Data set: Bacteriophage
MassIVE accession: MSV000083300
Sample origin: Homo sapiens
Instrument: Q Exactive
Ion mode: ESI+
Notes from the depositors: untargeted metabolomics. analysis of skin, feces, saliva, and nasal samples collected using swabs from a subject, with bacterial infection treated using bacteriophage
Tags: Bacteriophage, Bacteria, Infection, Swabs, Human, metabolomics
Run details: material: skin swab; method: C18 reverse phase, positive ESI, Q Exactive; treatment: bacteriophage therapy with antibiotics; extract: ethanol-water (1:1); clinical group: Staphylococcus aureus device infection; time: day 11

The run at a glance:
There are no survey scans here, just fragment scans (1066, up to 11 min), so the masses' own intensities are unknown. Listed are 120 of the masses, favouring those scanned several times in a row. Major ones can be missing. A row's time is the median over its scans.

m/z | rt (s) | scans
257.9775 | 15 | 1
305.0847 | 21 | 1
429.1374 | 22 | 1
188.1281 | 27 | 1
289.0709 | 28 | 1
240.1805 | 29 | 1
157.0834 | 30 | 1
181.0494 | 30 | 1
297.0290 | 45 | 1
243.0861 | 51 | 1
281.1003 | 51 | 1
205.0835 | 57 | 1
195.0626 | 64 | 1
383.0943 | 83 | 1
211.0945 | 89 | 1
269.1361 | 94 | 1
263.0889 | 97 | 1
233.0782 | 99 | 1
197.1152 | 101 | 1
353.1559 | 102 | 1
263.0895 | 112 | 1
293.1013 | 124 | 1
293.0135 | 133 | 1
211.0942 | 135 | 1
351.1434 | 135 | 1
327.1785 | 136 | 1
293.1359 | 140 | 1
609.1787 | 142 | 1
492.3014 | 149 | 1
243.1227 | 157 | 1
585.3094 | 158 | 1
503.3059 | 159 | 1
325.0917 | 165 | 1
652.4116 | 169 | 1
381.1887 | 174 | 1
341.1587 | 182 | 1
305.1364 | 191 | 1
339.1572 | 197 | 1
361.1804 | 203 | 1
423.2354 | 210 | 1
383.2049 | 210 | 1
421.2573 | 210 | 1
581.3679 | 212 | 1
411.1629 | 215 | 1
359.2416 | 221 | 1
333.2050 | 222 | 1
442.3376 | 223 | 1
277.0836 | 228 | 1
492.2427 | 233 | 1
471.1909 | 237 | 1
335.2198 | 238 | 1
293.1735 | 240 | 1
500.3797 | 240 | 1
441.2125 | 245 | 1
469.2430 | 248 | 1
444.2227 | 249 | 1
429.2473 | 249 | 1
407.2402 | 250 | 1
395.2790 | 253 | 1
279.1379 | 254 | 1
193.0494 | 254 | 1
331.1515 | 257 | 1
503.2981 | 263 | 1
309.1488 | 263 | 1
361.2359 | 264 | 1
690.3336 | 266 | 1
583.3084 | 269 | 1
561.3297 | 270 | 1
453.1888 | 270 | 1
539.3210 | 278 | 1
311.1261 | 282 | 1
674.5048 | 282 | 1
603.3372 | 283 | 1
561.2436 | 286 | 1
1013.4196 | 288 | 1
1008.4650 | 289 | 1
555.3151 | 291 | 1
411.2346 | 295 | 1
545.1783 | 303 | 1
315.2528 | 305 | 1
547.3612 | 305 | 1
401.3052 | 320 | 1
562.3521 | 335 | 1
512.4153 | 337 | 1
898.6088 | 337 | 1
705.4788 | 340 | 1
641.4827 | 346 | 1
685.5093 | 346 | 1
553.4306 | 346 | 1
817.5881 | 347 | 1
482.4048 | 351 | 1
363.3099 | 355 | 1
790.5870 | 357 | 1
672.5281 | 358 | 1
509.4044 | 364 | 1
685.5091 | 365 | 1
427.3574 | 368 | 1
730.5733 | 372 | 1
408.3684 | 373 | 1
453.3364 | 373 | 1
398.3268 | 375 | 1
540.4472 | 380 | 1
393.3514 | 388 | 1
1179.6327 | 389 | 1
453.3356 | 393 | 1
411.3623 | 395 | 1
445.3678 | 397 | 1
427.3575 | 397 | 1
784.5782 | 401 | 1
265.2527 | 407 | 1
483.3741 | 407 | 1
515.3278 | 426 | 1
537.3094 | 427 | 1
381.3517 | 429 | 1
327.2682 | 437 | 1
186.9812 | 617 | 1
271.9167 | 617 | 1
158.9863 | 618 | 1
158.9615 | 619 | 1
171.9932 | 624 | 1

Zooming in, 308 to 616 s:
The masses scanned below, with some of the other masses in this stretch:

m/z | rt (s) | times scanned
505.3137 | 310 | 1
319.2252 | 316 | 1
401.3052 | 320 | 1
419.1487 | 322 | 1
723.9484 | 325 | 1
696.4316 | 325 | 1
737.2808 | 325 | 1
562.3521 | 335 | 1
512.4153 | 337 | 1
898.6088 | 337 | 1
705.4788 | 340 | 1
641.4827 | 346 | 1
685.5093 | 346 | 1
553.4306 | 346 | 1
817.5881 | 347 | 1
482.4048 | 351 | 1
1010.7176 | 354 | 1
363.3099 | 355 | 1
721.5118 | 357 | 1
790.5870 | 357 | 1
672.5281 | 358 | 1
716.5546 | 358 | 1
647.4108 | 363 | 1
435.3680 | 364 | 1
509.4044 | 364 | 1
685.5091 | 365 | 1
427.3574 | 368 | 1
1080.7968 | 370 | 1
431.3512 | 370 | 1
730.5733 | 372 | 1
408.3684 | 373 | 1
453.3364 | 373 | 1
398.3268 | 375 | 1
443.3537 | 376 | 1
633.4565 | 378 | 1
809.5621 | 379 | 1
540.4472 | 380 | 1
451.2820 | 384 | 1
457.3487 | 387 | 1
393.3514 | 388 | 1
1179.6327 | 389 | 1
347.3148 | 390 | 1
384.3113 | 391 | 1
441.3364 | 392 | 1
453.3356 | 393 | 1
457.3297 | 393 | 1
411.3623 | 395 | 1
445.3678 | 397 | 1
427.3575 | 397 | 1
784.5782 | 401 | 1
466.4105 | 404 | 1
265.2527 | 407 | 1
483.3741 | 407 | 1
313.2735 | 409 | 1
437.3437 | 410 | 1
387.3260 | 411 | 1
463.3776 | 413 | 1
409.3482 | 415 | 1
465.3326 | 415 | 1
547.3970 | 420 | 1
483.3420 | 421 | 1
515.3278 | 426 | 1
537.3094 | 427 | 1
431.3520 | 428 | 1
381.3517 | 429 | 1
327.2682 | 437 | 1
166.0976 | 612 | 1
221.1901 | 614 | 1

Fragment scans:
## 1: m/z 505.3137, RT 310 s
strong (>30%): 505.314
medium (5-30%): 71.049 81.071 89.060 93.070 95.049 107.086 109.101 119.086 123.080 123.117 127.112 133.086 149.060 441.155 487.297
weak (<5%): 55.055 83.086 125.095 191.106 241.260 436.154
[M+K]+ of C24H50O8; a weak lead is CCCCCCCCCCOCCOCCOCCOCCOCCOCCOCCO or something close to it. Confidence 0.55. Likely class: Organooxygen compounds. Another ion of the same compound would help confirm this.
Assigned peaks: 505.314: C24H50KO8+ (precursor); 191.106: C12H15O2+; 149.060: C9H9O2+; 133.086: C6H13O3+; 127.112: C8H15O+; 125.095: C8H13O+; 123.117: C9H15+; 123.080: C8H11O+; 119.086: C9H11+; 109.101: C8H13+; 107.086: C8H11+; 95.049: C6H7O+; 93.070: C7H9+; 89.060: C4H9O2+; 83.086: C6H11+; 81.071: C6H9+; 71.049: C4H7O+; 55.055: C4H7+

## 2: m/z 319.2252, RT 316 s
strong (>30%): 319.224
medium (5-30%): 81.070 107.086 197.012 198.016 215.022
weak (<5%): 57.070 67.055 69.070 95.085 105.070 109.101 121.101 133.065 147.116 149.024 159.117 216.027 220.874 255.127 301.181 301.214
Composition C18H32NaO3+; not identified further. Another ion of the same compound would help confirm this.

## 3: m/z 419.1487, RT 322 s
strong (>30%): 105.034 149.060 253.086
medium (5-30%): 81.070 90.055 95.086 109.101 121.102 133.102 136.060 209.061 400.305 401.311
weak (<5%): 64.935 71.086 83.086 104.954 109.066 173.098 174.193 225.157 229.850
Likely formula C25H22O6 ([M+H]+, ion C25H23O6+). Confidence 0.80. Likely class: Benzene and substituted derivatives.
Assigned peaks: 253.086: C16H13O3+; 149.060: C9H9O2+; 133.102: C10H13+; 121.102: C9H13+; 109.101: C8H13+; 109.066: C7H9O+; 105.034: C7H5O+; 95.086: C7H11+; 83.086: C6H11+; 81.070: C6H9+; 71.086: C5H11+
Chance of each structure for C25H22O6 [M+H]+: 0.23 O=C(OCCOCCOC(=O)c1ccc(C(=O)c2ccccc2)cc1)c1ccccc1 (in silico); 0.77 something else

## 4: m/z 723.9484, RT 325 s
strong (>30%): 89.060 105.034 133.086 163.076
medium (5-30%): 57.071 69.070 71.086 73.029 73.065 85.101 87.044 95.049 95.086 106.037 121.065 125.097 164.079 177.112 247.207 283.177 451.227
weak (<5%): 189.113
By mass alone: 133.086 C6H13O3+, 125.097 C8H13O+, 121.065 C8H9O+, 95.086 C7H11+, 95.049 C6H7O+, 89.060 C4H9O2+, 87.044 C4H7O2+, 85.101 C6H13+, 73.065 C4H9O+, 73.029 C3H5O2+, 71.086 C5H11+, 69.070 C5H9+.

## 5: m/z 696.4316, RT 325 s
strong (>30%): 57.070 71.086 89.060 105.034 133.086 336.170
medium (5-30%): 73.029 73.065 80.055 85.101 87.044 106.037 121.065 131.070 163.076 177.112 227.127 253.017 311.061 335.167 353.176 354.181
By mass alone: 133.086 C6H13O3+, 131.070 C6H11O3+, 121.065 C8H9O+, 89.060 C4H9O2+, 87.044 C4H7O2+, 85.101 C6H13+, 73.065 C4H9O+, 73.029 C3H5O2+, 71.086 C5H11+, 57.070 C4H9+.

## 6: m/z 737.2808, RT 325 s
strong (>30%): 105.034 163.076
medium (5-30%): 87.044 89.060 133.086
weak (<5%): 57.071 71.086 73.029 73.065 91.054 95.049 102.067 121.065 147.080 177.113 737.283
Candidate ion formulas, none certain: C39H45O14+ 0.71; C27H49N2O21+ 0.09. The first would be C39H44O14 as [M+H]+. If C39H45O14+: fragment formulas: 163.076 C10H11O2+, 133.086 C6H13O3+, 105.034 C7H5O+, 95.049 C6H7O+, 89.060 C4H9O2+, 87.044 C4H7O2+, 73.029 C3H5O2+, 71.086 C5H11+.

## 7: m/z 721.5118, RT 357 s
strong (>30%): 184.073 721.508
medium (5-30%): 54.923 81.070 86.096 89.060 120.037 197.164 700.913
By mass alone: 89.060 C4H9O2+, 86.096 C5H12N+, 81.070 C6H9+.

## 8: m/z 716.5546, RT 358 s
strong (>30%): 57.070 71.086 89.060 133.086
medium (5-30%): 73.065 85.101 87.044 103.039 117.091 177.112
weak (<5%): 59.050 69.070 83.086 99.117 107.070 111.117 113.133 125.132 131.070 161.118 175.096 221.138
[M+NH4]+ of C36H74O12; a weak lead is CCCCCCCCCCCCCCOCCOCCOCCOCCOCCOCCOCCOCCOCCOCCOCCO or something close to it. Confidence 0.56. Likely class: Organooxygen compounds.
Assigned peaks: 177.112: C8H17O4+; 133.086: C6H13O3+; 117.091: C6H13O2+; 103.039: C4H7O3+; 99.117: C7H15+; 89.060: C4H9O2+; 87.044: C4H7O2+; 85.101: C6H13+; 83.086: C6H11+; 73.065: C4H9O+; 71.086: C5H11+; 69.070: C5H9+; 59.050: C3H7O+; 57.070: C4H9+

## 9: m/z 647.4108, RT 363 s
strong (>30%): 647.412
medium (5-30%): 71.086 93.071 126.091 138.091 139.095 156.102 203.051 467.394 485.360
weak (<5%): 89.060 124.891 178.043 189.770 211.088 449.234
Losses from the precursor: C6H10O5 to 485.360. By mass alone: 156.102 C8H14NO2+, 138.091 C8H12NO+, 126.091 C7H12NO+, 89.060 C4H9O2+, 71.086 C5H11+.

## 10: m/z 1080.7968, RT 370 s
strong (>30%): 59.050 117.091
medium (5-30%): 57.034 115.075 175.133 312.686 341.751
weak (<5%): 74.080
[M+NH4]+ of C54H110O19; best candidate, uncertain: CC(O)COC(C)COC(C)COC(C)COC(C)COC(C)COC(C)COC(C)COC(C)COC(C)COC(C)COC(C)COC(C)COC(C)COC(C)COC(C)COC(C)COC(C)CO. Confidence 0.56. Likely class: Organooxygen compounds.
Assigned peaks: 175.133: C9H19O3+; 117.091: C6H13O2+; 115.075: C6H11O2+; 59.050: C3H7O+; 57.034: C3H5O+
Chance of each structure for C54H110O19 [M+NH4]+: 0.56 CC(O)COC(C)COC(C)COC(C)COC(C)COC(C)COC(C)COC(C)COC(C)COC(C)COC(C)COC(C)COC(C)COC(C)COC(C)COC(C)COC(C)COC(C)CO; 0.44 something else

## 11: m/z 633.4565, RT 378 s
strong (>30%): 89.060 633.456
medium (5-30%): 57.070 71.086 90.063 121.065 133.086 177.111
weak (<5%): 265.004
Likely formula C32H66O10 ([M+Na]+, ion C32H66NaO10+). Confidence 0.83. Likely class: Organooxygen compounds. Another ion of the same compound would help confirm this.
Assigned peaks: 633.456: C32H66NaO10+ (precursor); 133.086: C6H13O3+; 121.065: C8H9O+; 89.060: C4H9O2+; 71.086: C5H11+; 57.070: C4H9+

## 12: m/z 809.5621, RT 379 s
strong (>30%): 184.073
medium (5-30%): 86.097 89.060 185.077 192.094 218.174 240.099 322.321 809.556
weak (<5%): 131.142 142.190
By mass alone: 89.060 C4H9O2+, 86.097 C5H12N+.

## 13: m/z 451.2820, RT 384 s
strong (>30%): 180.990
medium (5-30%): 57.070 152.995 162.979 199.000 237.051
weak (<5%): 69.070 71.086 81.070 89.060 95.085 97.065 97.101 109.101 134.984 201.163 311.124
Best ion formula, uncertain: C22H44O7P+. Confidence 0.50.
Assigned peaks: 237.051: C8H14O6P+; 199.000: C4H8O7P+; 180.990: C4H6O6P+; 162.979: C4H4O5P+; 152.995: C3H6O5P+; 109.101: C8H13+; 57.070: C4H9+

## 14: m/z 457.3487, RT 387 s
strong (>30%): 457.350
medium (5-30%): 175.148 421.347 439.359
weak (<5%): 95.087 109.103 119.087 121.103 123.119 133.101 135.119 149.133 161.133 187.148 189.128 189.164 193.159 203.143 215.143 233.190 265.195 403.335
By mass alone: 161.133 C12H17+, 149.133 C11H17+, 133.101 C10H13+.

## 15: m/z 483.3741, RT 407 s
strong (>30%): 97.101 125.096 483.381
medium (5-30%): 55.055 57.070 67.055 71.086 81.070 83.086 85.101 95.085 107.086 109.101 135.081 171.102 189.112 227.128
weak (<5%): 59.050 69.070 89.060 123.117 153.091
By mass alone: 171.102 C9H15O3+, 135.081 C9H11O+, 125.096 C8H13O+, 123.117 C9H15+, 109.101 C8H13+, 107.086 C8H11+, 97.101 C7H13+, 95.085 C7H11+, 89.060 C4H9O2+, 85.101 C6H13+, 83.086 C6H11+, 81.070 C6H9+, 71.086 C5H11+, 69.070 C5H9+, 67.055 C5H7+, 57.070 C4H9+, 55.055 C4H7+.

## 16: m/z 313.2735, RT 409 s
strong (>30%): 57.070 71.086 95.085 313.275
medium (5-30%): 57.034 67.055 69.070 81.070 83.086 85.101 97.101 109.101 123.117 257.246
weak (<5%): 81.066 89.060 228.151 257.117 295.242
A weak lead: MG 16:0, C19H38O4, [M+H-H2O]+. Confidence 0.64.
Assigned peaks: 313.275: C19H37O3+ (precursor); 123.117: C9H15+; 109.101: C8H13+; 97.101: C7H13+; 95.085: C7H11+; 85.101: C6H13+; 83.086: C6H11+; 81.070: C6H9+; 71.086: C5H11+; 69.070: C5H9+; 67.055: C5H7+; 57.070: C4H9+; 57.034: C3H5O+

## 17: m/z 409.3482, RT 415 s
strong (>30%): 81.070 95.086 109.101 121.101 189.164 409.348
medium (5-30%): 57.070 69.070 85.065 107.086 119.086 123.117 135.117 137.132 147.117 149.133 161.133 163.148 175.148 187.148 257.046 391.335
By mass alone: 163.148 C12H19+, 161.133 C12H17+, 149.133 C11H17+, 147.117 C11H15+, 137.132 C10H17+, 135.117 C10H15+, 123.117 C9H15+, 121.101 C9H13+, 119.086 C9H11+, 109.101 C8H13+, 107.086 C8H11+, 95.086 C7H11+, 85.065 C5H9O+, 81.070 C6H9+, 69.070 C5H9+, 57.070 C4H9+.

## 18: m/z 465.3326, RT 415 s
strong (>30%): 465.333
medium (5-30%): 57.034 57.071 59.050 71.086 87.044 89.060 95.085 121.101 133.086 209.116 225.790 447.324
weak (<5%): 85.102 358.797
Best ion formula, uncertain: C29H46NaO3+. Another ion of the same compound would help confirm this. Confidence 0.69.
Assigned peaks: 465.333: C29H46NaO3+ (precursor); 447.324: C29H44NaO2+ loss of H2O; 121.101: C9H13+; 95.085: C7H11+; 87.044: C4H7O2+; 85.102: C6H13+; 71.086: C5H11+; 59.050: C3H7O+; 57.071: C4H9+; 57.034: C3H5O+

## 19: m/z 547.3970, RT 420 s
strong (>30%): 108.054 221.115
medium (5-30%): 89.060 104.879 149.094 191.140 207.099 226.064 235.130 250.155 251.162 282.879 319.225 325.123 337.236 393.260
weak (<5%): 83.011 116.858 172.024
Best ion formula, uncertain: C31H56NaO6+. Another ion of the same compound would help confirm this. Confidence 0.70.
Assigned peaks: 393.260: C21H38NaO5+; 319.225: C18H32NaO3+; 251.162: C13H24NaO3+; 235.130: C12H20NaO3+; 221.115: C11H18NaO3+; 207.099: C10H16NaO3+; 191.140: C11H20NaO+; 149.094: C8H14NaO+; 83.011: C2H4NaO2+

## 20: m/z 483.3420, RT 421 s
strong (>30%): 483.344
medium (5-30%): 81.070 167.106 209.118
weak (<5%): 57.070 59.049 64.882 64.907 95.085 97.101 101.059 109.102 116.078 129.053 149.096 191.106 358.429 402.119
Candidate ion formulas, none certain: C26H47N2O6+ 0.45. By mass alone: 149.096 C10H13O+, 101.059 C5H9O2+, 97.101 C7H13+, 95.085 C7H11+, 81.070 C6H9+, 59.049 C3H7O+, 57.070 C4H9+.

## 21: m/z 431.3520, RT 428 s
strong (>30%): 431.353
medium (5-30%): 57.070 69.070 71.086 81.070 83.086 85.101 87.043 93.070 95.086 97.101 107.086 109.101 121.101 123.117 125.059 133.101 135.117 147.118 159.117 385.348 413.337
Composition C28H47O3+; not identified further. A better scan would help confirm this. Confidence 0.98.
Assigned peaks: 431.353: C28H47O3+ (precursor); 159.117: C12H15+; 147.118: C11H15+; 135.117: C10H15+; 133.101: C10H13+; 125.059: C7H9O2+; 123.117: C9H15+; 121.101: C9H13+; 109.101: C8H13+; 107.086: C8H11+; 97.101: C7H13+; 95.086: C7H11+; 93.070: C7H9+; 87.043: C4H7O2+; 85.101: C6H13+; 83.086: C6H11+; 81.070: C6H9+; 71.086: C5H11+; 69.070: C5H9+; 57.070: C4H9+

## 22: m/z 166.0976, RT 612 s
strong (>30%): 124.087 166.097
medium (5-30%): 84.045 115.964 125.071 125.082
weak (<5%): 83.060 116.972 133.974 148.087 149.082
Likely formula C8H11N3O ([M+H]+, ion C8H12N3O+). Confidence 0.87.
Assigned peaks: 166.097: C8H12N3O+ (precursor); 125.071: C6H9N2O+ loss of C2H3N; 124.087: C6H10N3+ loss of C2H2O; 84.045: C4H6NO+ loss of C4H6N2
Chance of each structure for C8H11N3O [M+H]+: 0.09 N-(2,5-dimethylpyrimidin-4-yl)acetamide, CC(=O)Nc1nc(C)ncc1C (in silico); 0.04 CC(=O)Nc1cnc(C)nc1C (in silico); 0.04 CC(=O)Nc1nc(C)cnc1C (in silico); 0.83 something else

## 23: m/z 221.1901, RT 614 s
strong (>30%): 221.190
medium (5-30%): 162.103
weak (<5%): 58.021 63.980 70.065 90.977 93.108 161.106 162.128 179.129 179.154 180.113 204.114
By mass alone: 162.128 C11H16N+.

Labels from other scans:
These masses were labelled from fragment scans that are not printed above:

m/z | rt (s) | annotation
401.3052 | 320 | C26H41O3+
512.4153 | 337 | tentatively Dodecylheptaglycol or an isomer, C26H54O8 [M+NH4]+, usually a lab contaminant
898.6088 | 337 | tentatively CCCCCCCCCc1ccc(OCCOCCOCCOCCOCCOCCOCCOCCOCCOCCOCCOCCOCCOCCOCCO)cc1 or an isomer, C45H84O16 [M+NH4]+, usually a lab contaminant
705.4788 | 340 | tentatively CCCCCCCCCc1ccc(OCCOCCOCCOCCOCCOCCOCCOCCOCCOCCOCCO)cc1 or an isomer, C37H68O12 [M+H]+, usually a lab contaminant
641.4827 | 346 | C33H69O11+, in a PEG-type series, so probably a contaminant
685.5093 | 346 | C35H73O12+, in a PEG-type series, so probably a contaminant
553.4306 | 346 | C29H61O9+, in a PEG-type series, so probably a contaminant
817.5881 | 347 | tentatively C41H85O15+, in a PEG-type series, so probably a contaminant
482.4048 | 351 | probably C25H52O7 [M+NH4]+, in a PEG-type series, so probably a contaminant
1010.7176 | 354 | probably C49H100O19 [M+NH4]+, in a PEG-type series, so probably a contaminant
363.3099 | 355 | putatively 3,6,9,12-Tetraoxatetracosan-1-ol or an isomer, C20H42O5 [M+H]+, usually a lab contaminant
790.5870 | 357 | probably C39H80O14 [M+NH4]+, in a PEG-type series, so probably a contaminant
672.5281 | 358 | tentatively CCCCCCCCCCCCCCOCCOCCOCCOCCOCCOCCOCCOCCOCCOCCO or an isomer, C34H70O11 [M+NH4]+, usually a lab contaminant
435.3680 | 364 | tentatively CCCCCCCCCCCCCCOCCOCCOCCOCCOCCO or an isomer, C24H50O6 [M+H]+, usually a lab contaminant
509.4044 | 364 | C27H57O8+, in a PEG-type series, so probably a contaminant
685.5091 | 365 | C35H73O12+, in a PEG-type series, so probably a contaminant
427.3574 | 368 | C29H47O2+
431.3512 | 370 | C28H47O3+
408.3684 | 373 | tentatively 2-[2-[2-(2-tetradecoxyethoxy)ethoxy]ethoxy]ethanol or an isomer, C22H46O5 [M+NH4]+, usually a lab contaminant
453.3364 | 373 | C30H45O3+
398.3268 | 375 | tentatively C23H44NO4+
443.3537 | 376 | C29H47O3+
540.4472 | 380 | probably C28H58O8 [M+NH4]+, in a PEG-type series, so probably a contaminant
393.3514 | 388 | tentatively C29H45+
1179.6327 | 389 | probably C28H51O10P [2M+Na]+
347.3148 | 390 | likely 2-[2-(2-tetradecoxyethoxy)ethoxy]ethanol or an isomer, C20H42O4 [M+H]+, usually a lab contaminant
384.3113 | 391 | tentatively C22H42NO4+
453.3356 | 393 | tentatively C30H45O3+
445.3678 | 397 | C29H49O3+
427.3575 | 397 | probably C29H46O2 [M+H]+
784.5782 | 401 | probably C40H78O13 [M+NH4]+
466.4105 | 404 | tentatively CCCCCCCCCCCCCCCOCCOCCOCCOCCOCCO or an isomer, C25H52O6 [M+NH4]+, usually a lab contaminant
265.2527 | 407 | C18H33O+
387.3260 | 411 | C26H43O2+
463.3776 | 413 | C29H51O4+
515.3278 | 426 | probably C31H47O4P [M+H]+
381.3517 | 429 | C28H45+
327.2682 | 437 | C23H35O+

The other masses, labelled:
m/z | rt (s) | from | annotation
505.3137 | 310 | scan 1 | tentatively CCCCCCCCCCOCCOCCOCCOCCOCCOCCOCCO or an isomer, C24H50O8 [M+K]+, usually a lab contaminant
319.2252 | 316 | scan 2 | probably C18H32NaO3+
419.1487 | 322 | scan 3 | probably C25H22O6 [M+H]+
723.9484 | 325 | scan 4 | no label
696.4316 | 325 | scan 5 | no label
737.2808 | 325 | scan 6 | no label
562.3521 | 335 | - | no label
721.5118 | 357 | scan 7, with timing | probably [M+Na]+ of the molecule that gives 716.5546 (C36H74O12), usually a lab contaminant
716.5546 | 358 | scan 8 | tentatively CCCCCCCCCCCCCCOCCOCCOCCOCCOCCOCCOCCOCCOCCOCCOCCO or an isomer, C36H74O12 [M+NH4]+, usually a lab contaminant
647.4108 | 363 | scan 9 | no label
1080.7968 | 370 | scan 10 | tentatively CC(O)COC(C)COC(C)COC(C)COC(C)COC(C)COC(C)COC(C)COC(C)COC(C)COC(C)COC(C)COC(C)COC(C)COC(C)COC(C)COC(C)COC(C)CO, C54H110O19 [M+NH4]+, usually a lab contaminant
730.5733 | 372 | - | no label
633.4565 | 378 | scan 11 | probably C32H66O10 [M+Na]+
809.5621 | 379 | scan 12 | no label
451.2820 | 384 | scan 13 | tentatively C22H44O7P+
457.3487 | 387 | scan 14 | no label
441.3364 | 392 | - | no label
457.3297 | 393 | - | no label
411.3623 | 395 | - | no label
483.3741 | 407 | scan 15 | no label
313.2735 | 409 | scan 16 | tentatively MG 16:0, C19H38O4 [M+H-H2O]+
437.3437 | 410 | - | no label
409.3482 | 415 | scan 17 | no label
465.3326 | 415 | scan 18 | tentatively C29H46NaO3+
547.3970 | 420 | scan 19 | tentatively C31H56NaO6+
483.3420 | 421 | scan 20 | no label
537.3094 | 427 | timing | probably [M+Na]+ of the molecule that gives 515.3278 (C31H47O4P)
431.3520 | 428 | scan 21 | probably C28H47O3+
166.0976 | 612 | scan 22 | probably C8H11N3O [M+H]+
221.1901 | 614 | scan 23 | no label

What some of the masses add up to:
- At 358 s, 2 masses probably come from one molecule, tentatively CCCCCCCCCCCCCCOCCOCCOCCOCCOCCOCCOCCOCCOCCOCCOCCO or an isomer (C36H74O12), usually a lab contaminant: 716.5546 [M+NH4]+ and 721.5118 [M+Na]+.
- At 426 s, 2 masses probably come from one molecule, C31H47O4P: 515.3278 [M+H]+ and 537.3094 [M+Na]+.